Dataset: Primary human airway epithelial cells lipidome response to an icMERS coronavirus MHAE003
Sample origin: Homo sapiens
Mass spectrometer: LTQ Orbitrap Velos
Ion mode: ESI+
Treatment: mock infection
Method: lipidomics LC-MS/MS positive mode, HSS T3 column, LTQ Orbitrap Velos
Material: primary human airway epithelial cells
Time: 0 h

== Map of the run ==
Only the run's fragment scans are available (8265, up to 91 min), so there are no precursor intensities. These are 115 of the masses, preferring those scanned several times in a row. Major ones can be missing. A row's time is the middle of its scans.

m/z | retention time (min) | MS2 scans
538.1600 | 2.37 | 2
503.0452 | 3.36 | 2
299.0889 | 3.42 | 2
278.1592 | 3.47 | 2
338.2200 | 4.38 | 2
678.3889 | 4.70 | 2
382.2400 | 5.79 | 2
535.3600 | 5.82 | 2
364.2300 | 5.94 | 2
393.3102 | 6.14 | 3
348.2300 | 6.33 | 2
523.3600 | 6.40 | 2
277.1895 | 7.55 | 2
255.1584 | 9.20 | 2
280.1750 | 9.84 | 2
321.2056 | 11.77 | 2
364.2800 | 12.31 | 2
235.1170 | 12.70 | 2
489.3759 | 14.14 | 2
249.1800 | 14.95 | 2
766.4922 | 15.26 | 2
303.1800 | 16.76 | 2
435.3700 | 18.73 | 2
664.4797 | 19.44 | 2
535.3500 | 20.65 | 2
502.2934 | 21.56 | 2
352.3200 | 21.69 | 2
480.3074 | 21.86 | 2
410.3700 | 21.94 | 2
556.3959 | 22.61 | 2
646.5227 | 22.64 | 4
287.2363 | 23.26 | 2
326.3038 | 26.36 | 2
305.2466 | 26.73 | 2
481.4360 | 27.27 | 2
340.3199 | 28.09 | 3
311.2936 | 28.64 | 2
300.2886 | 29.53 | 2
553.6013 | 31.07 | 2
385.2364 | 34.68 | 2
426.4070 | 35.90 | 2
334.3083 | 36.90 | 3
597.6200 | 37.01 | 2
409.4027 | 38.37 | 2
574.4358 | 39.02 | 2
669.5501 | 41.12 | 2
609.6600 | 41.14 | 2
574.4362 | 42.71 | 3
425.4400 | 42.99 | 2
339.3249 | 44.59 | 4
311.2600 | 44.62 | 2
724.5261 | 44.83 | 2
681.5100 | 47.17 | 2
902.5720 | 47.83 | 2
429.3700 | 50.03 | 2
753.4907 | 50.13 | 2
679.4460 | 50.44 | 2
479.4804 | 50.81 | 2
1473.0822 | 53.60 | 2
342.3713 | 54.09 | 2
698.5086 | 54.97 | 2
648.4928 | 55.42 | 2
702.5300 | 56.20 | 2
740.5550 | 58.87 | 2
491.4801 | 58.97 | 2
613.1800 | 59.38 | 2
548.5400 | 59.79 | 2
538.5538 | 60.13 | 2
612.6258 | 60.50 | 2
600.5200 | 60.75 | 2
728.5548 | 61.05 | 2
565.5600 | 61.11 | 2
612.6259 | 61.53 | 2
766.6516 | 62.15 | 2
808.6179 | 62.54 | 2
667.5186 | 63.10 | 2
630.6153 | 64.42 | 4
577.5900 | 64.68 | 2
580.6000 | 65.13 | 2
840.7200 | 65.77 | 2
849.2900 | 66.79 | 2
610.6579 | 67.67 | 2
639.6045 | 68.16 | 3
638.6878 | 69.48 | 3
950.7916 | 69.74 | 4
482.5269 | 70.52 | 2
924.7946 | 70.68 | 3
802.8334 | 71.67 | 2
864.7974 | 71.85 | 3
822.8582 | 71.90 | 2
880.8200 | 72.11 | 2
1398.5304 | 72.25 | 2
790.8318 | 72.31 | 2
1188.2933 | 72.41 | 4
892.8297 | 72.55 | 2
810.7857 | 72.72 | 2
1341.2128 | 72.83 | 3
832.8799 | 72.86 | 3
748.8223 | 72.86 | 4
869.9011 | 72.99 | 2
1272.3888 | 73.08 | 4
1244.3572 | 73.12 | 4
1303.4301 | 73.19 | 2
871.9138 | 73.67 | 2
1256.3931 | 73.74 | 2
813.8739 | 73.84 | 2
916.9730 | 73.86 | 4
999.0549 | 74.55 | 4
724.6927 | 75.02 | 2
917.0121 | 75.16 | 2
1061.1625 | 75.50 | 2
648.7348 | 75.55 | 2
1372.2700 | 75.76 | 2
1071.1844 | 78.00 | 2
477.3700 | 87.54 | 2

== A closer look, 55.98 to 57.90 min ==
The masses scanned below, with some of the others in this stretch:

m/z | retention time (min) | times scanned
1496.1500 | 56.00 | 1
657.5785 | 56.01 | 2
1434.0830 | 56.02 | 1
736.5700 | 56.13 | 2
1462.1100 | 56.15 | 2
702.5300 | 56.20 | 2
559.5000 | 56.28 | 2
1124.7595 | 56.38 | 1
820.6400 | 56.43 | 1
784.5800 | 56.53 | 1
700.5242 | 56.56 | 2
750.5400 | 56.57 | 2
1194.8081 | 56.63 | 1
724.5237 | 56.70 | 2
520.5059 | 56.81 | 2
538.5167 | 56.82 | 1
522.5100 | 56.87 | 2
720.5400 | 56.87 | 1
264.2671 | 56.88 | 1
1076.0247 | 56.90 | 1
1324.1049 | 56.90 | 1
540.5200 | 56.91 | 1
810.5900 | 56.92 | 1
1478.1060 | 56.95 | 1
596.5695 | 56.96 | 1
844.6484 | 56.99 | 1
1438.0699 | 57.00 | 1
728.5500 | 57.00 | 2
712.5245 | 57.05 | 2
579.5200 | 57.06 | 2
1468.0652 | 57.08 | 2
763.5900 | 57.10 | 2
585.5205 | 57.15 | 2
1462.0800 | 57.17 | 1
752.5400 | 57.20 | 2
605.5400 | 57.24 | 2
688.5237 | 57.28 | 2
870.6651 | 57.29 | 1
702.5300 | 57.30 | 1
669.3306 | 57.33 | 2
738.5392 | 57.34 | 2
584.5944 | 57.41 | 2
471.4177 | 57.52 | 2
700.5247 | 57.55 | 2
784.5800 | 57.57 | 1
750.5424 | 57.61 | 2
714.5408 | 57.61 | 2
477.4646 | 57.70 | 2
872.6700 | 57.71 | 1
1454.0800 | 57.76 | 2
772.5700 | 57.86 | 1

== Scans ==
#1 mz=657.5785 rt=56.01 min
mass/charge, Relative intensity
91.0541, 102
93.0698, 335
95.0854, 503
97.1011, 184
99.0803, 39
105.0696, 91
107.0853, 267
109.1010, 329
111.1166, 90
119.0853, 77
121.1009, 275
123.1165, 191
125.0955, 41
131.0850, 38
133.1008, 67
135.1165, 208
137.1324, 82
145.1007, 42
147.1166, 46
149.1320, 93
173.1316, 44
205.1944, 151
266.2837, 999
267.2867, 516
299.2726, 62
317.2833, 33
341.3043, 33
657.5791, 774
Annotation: Small ions: 149.1320 C11H17+, 137.1324 C10H17+, 135.1165 C10H15+, 133.1008 C10H13+, 123.1165 C9H15+, 121.1009 C9H13+, 119.0853 C9H11+, 111.1166 C8H15+, 109.1010 C8H13+, 107.0853 C8H11+, 105.0696 C8H9+, 97.1011 C7H13+, 95.0854 C7H11+, 93.0698 C7H9+, 91.0541 C7H7+. No confident formula. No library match.

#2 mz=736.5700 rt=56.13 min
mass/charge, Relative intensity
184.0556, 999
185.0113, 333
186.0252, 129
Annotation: Tentative composition C43H78NO8+. A better scan would help confirm this. Much of the strong signal is not assigned to this ion.

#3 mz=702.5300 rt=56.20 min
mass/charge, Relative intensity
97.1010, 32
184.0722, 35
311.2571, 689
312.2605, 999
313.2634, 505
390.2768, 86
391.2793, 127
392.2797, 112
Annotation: Tentative composition C39H75NO7P+. What was isolated is the M+2 isotope of that ion. Confidence 0.59.

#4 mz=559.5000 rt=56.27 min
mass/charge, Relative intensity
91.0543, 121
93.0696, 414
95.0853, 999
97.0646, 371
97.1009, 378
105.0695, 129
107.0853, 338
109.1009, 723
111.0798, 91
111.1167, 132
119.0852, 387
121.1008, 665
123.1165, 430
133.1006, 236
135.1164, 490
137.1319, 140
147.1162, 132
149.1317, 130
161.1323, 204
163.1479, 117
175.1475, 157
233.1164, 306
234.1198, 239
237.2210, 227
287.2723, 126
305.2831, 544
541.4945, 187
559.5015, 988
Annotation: Small ions: 163.1479 C12H19+, 161.1323 C12H17+, 149.1317 C11H17+, 147.1162 C11H15+, 137.1319 C10H17+, 135.1164 C10H15+, 133.1006 C10H13+, 123.1165 C9H15+, 121.1008 C9H13+, 119.0852 C9H11+, 111.1167 C8H15+, 109.1009 C8H13+, 107.0853 C8H11+, 105.0695 C8H9+, 97.1009 C7H13+, 95.0853 C7H11+, 93.0696 C7H9+, 91.0543 C7H7+. Formula candidates: C32H67N2O5+, score 0.38. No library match.

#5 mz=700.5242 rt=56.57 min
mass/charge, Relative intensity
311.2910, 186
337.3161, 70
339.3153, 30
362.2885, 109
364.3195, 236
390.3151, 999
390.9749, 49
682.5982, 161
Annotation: Composition C39H75NO7P+; not identified further. A better scan would help confirm this.

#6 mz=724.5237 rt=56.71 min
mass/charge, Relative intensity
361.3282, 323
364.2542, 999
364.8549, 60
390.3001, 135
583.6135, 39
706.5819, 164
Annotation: Composition C41H75NO7P+; not identified further. A better scan would help confirm this.

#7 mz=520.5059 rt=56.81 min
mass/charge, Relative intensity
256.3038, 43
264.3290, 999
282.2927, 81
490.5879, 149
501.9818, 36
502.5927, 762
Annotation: Composition C34H66NO2+; not identified further. A better scan would help confirm this. Much of the strong signal is not assigned to this ion.

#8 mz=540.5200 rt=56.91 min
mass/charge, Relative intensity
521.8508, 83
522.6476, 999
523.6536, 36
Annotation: Likely inorganic or metal-containing ion. Confidence 0.65.

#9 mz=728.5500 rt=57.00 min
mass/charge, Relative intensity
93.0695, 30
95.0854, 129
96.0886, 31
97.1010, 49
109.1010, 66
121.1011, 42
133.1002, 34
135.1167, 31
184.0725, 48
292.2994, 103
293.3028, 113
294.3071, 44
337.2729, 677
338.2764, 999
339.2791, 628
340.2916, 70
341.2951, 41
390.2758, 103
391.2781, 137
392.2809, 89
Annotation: Small ions: 109.1010 C8H13+, 95.0854 C7H11+. No confident formula. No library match.

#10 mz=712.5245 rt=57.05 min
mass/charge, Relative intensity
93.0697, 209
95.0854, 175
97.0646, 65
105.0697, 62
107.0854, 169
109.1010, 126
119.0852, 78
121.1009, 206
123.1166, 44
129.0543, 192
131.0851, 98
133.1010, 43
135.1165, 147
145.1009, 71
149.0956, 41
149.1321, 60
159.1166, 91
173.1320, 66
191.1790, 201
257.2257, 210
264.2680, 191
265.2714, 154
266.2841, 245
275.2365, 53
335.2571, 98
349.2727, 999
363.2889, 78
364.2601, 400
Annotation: Composition C40H75NO7P+; not identified further. Confidence 0.99. Class: Glycerophospholipids.
Fragment ions: 93.0697 C7H9+; 95.0854 C7H11+; 97.0646 C6H9O+; 105.0697 C8H9+; 107.0854 C8H11+; 109.1010 C8H13+; 119.0852 C9H11+; 121.1009 C9H13+; 123.1166 C9H15+; 129.0543 C6H9O3+; 131.0851 C10H11+; 133.1010 C10H13+; 135.1165 C10H15+; 145.1009 C11H13+; 149.0956 C10H13O+; 149.1321 C11H17+; 159.1166 C12H15+; 173.1320 C13H17+; 191.1790 C14H23+; 257.2257 C19H29+; 264.2680 C18H34N+; 266.2841 C18H36N+; 275.2365 C19H31O+; 335.2571 C21H35O3+; 349.2727 C22H37O3+; 363.2889 C23H39O3+; 364.2601 C18H39NO4P+

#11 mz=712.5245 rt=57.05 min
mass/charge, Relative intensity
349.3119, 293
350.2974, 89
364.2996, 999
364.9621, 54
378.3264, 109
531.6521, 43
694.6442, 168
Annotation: Composition C40H75NO7P+; not identified further. A better scan would help confirm this. Confidence 0.97.
Fragment ions: 364.2996 C26H38N+

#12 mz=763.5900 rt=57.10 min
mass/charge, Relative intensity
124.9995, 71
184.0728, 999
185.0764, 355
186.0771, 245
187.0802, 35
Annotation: Tentative composition C41H84N2O8P+. Confidence 0.68.
Fragment ions: 124.9995 C2H6O4P+; 184.0728 C5H15NO4P+

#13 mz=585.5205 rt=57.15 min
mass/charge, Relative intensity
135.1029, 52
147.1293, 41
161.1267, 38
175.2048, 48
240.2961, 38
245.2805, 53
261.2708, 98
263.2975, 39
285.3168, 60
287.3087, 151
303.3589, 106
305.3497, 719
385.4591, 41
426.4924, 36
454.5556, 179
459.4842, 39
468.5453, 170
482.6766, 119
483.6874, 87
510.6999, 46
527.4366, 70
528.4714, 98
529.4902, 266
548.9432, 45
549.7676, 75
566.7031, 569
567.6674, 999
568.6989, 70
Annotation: Composition C39H69O3+; not identified further. This ion alone may not settle the call. Much of the strong signal is not assigned to this ion.

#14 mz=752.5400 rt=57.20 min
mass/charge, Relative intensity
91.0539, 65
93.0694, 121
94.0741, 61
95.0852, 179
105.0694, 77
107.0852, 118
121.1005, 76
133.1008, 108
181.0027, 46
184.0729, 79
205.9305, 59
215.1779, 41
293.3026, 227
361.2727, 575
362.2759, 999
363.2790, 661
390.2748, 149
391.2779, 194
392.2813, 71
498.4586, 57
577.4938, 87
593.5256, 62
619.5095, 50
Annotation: Small ions: 133.1008 C10H13+, 121.1005 C9H13+, 107.0852 C8H11+, 105.0694 C8H9+, 95.0852 C7H11+, 93.0694 C7H9+, 91.0539 C7H7+. No confident formula. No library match.

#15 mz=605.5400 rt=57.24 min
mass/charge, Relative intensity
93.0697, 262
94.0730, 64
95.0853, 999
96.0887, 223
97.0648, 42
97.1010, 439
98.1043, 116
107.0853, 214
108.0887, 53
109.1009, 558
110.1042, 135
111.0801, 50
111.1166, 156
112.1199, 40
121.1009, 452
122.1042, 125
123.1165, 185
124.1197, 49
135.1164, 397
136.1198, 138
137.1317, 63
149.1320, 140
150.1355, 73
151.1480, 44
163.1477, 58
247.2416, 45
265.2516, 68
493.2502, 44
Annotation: Small ions: 163.1477 C12H19+, 149.1320 C11H17+, 137.1317 C10H17+, 135.1164 C10H15+, 123.1165 C9H15+, 121.1009 C9H13+, 111.1166 C8H15+, 109.1009 C8H13+, 107.0853 C8H11+, 97.1010 C7H13+, 95.0853 C7H11+, 93.0697 C7H9+. Formula candidates: C39H74O2P+, score 0.81. Top candidate: [M+H]+ of C39H73O2P. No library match.

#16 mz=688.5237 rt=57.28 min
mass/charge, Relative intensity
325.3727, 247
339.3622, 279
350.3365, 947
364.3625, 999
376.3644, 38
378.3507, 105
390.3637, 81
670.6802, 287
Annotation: Composition C38H75NO7P+; not identified further. A better scan would help confirm this. Much of the strong signal is not assigned to this ion.

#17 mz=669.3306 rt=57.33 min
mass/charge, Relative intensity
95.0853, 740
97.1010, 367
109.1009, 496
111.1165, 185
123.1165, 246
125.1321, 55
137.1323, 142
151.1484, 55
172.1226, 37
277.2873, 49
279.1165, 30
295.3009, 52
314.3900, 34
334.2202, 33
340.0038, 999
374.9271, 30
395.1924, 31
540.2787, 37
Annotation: Small ions: 151.1484 C11H19+, 137.1323 C10H17+, 125.1321 C9H17+, 123.1165 C9H15+, 111.1165 C8H15+, 109.1009 C8H13+, 97.1010 C7H13+, 95.0853 C7H11+. No confident formula. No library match.

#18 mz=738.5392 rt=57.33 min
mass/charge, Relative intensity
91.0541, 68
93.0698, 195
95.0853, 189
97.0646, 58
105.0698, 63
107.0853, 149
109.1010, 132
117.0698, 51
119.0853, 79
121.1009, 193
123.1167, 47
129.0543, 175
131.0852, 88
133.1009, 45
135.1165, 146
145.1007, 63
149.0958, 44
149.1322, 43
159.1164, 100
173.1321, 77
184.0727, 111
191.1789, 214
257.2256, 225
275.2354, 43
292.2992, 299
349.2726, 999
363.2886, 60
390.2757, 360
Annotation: C42H77NO7P+; most likely C42H76NO7P as [M+H]+. No structure assigned. Confidence 0.98. Class: Glycerophospholipids.
Fragment ions: 91.0541 C7H7+; 93.0698 C7H9+; 95.0853 C7H11+; 97.0646 C6H9O+; 105.0698 C8H9+; 107.0853 C8H11+; 109.1010 C8H13+; 117.0698 C9H9+; 119.0853 C9H11+; 121.1009 C9H13+; 123.1167 C9H15+; 129.0543 C6H9O3+; 131.0852 C10H11+; 133.1009 C10H13+; 135.1165 C10H15+; 145.1007 C11H13+; 149.0958 C10H13O+; 149.1322 C11H17+; 159.1164 C12H15+; 173.1321 C13H17+; 184.0727 C5H15NO4P+; 191.1789 C14H23+; 257.2256 C19H29+; 275.2354 C19H31O+; 292.2992 C20H38N+; 349.2726 C22H37O3+; 363.2886 C23H39O3+; 390.2757 C20H41NO4P+

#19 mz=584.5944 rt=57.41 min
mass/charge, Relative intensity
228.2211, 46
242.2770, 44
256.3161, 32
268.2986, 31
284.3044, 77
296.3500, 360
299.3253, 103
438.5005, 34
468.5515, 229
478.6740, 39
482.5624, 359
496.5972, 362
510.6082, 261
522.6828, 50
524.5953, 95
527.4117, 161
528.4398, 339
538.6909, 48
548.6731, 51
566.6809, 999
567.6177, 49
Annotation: Likely inorganic or metal-containing ion. Confidence 0.65.

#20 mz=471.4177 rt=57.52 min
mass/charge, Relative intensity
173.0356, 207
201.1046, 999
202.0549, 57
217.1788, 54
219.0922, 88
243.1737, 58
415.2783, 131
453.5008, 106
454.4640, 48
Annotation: Tentative composition C32H55O2+. This ion alone may not settle the call. Much of the strong signal is not assigned to this ion.

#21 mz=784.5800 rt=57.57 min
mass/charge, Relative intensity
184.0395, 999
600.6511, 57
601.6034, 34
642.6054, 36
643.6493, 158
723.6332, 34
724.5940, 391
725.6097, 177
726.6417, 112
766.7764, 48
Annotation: Tentative composition C44H83NO8P+. Confidence 0.53.
Fragment ions: 184.0395 C11H6NO2+

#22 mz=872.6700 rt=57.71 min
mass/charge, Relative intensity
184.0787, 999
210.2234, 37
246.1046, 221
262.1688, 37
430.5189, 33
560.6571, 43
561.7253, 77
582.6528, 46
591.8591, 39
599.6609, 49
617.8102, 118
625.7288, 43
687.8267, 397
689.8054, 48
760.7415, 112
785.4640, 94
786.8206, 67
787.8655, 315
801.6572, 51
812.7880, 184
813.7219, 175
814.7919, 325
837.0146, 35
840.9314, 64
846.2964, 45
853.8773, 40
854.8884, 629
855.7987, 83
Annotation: Tentative composition C49H95NO9P+. Much of the strong signal is not assigned to this ion.

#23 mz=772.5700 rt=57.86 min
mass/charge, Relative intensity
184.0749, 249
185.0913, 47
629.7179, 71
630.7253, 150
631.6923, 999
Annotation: Tentative composition C46H78NO8+. Much of the strong signal is not assigned to this ion.

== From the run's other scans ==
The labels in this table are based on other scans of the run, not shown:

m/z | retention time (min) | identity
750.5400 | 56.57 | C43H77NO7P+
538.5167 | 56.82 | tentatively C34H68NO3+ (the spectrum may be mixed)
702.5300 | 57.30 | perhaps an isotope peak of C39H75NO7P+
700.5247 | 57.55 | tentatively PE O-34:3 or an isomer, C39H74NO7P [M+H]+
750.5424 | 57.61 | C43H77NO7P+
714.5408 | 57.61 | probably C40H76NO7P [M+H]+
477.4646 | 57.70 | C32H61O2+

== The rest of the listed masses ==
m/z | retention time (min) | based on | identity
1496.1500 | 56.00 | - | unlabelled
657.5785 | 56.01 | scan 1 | unlabelled
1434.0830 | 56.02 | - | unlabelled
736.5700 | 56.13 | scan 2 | tentatively C43H78NO8+ (the spectrum may be mixed)
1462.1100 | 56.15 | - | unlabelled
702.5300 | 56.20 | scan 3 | perhaps an isotope peak of C39H75NO7P+
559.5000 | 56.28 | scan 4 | unlabelled
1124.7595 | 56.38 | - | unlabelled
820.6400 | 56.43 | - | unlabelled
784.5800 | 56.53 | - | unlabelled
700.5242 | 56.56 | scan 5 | probably C39H75NO7P+
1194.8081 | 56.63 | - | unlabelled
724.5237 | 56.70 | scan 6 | probably C41H75NO7P+
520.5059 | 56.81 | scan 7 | probably C34H66NO2+ (the spectrum may be mixed)
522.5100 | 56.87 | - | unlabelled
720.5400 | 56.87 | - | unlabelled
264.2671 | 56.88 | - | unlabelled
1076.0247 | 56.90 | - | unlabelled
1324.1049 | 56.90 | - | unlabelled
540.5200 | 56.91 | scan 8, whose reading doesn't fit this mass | unlabelled
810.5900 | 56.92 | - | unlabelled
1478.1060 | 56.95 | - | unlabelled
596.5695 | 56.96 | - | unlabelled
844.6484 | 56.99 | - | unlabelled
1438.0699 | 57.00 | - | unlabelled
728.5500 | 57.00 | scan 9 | unlabelled
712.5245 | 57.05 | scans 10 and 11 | C40H75NO7P+
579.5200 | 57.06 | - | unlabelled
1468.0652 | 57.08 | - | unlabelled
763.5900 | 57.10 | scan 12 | tentatively C41H84N2O8P+
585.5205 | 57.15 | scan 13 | probably C39H69O3+ (the spectrum may be mixed)
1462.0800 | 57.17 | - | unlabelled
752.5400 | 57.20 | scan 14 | unlabelled
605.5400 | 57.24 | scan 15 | unlabelled
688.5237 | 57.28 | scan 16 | probably C38H75NO7P+ (the spectrum may be mixed)
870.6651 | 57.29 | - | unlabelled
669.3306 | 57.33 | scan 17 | unlabelled
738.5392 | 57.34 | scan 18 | probably C42H76NO7P [M+H]+
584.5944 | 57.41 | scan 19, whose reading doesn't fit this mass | unlabelled
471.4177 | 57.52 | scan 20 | tentatively C32H55O2+ (the spectrum may be mixed)
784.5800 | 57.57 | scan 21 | tentatively C44H83NO8P+
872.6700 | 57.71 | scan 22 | tentatively C49H95NO9P+ (the spectrum may be mixed)
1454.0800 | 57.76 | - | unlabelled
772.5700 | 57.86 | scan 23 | tentatively C46H78NO8+ (the spectrum may be mixed)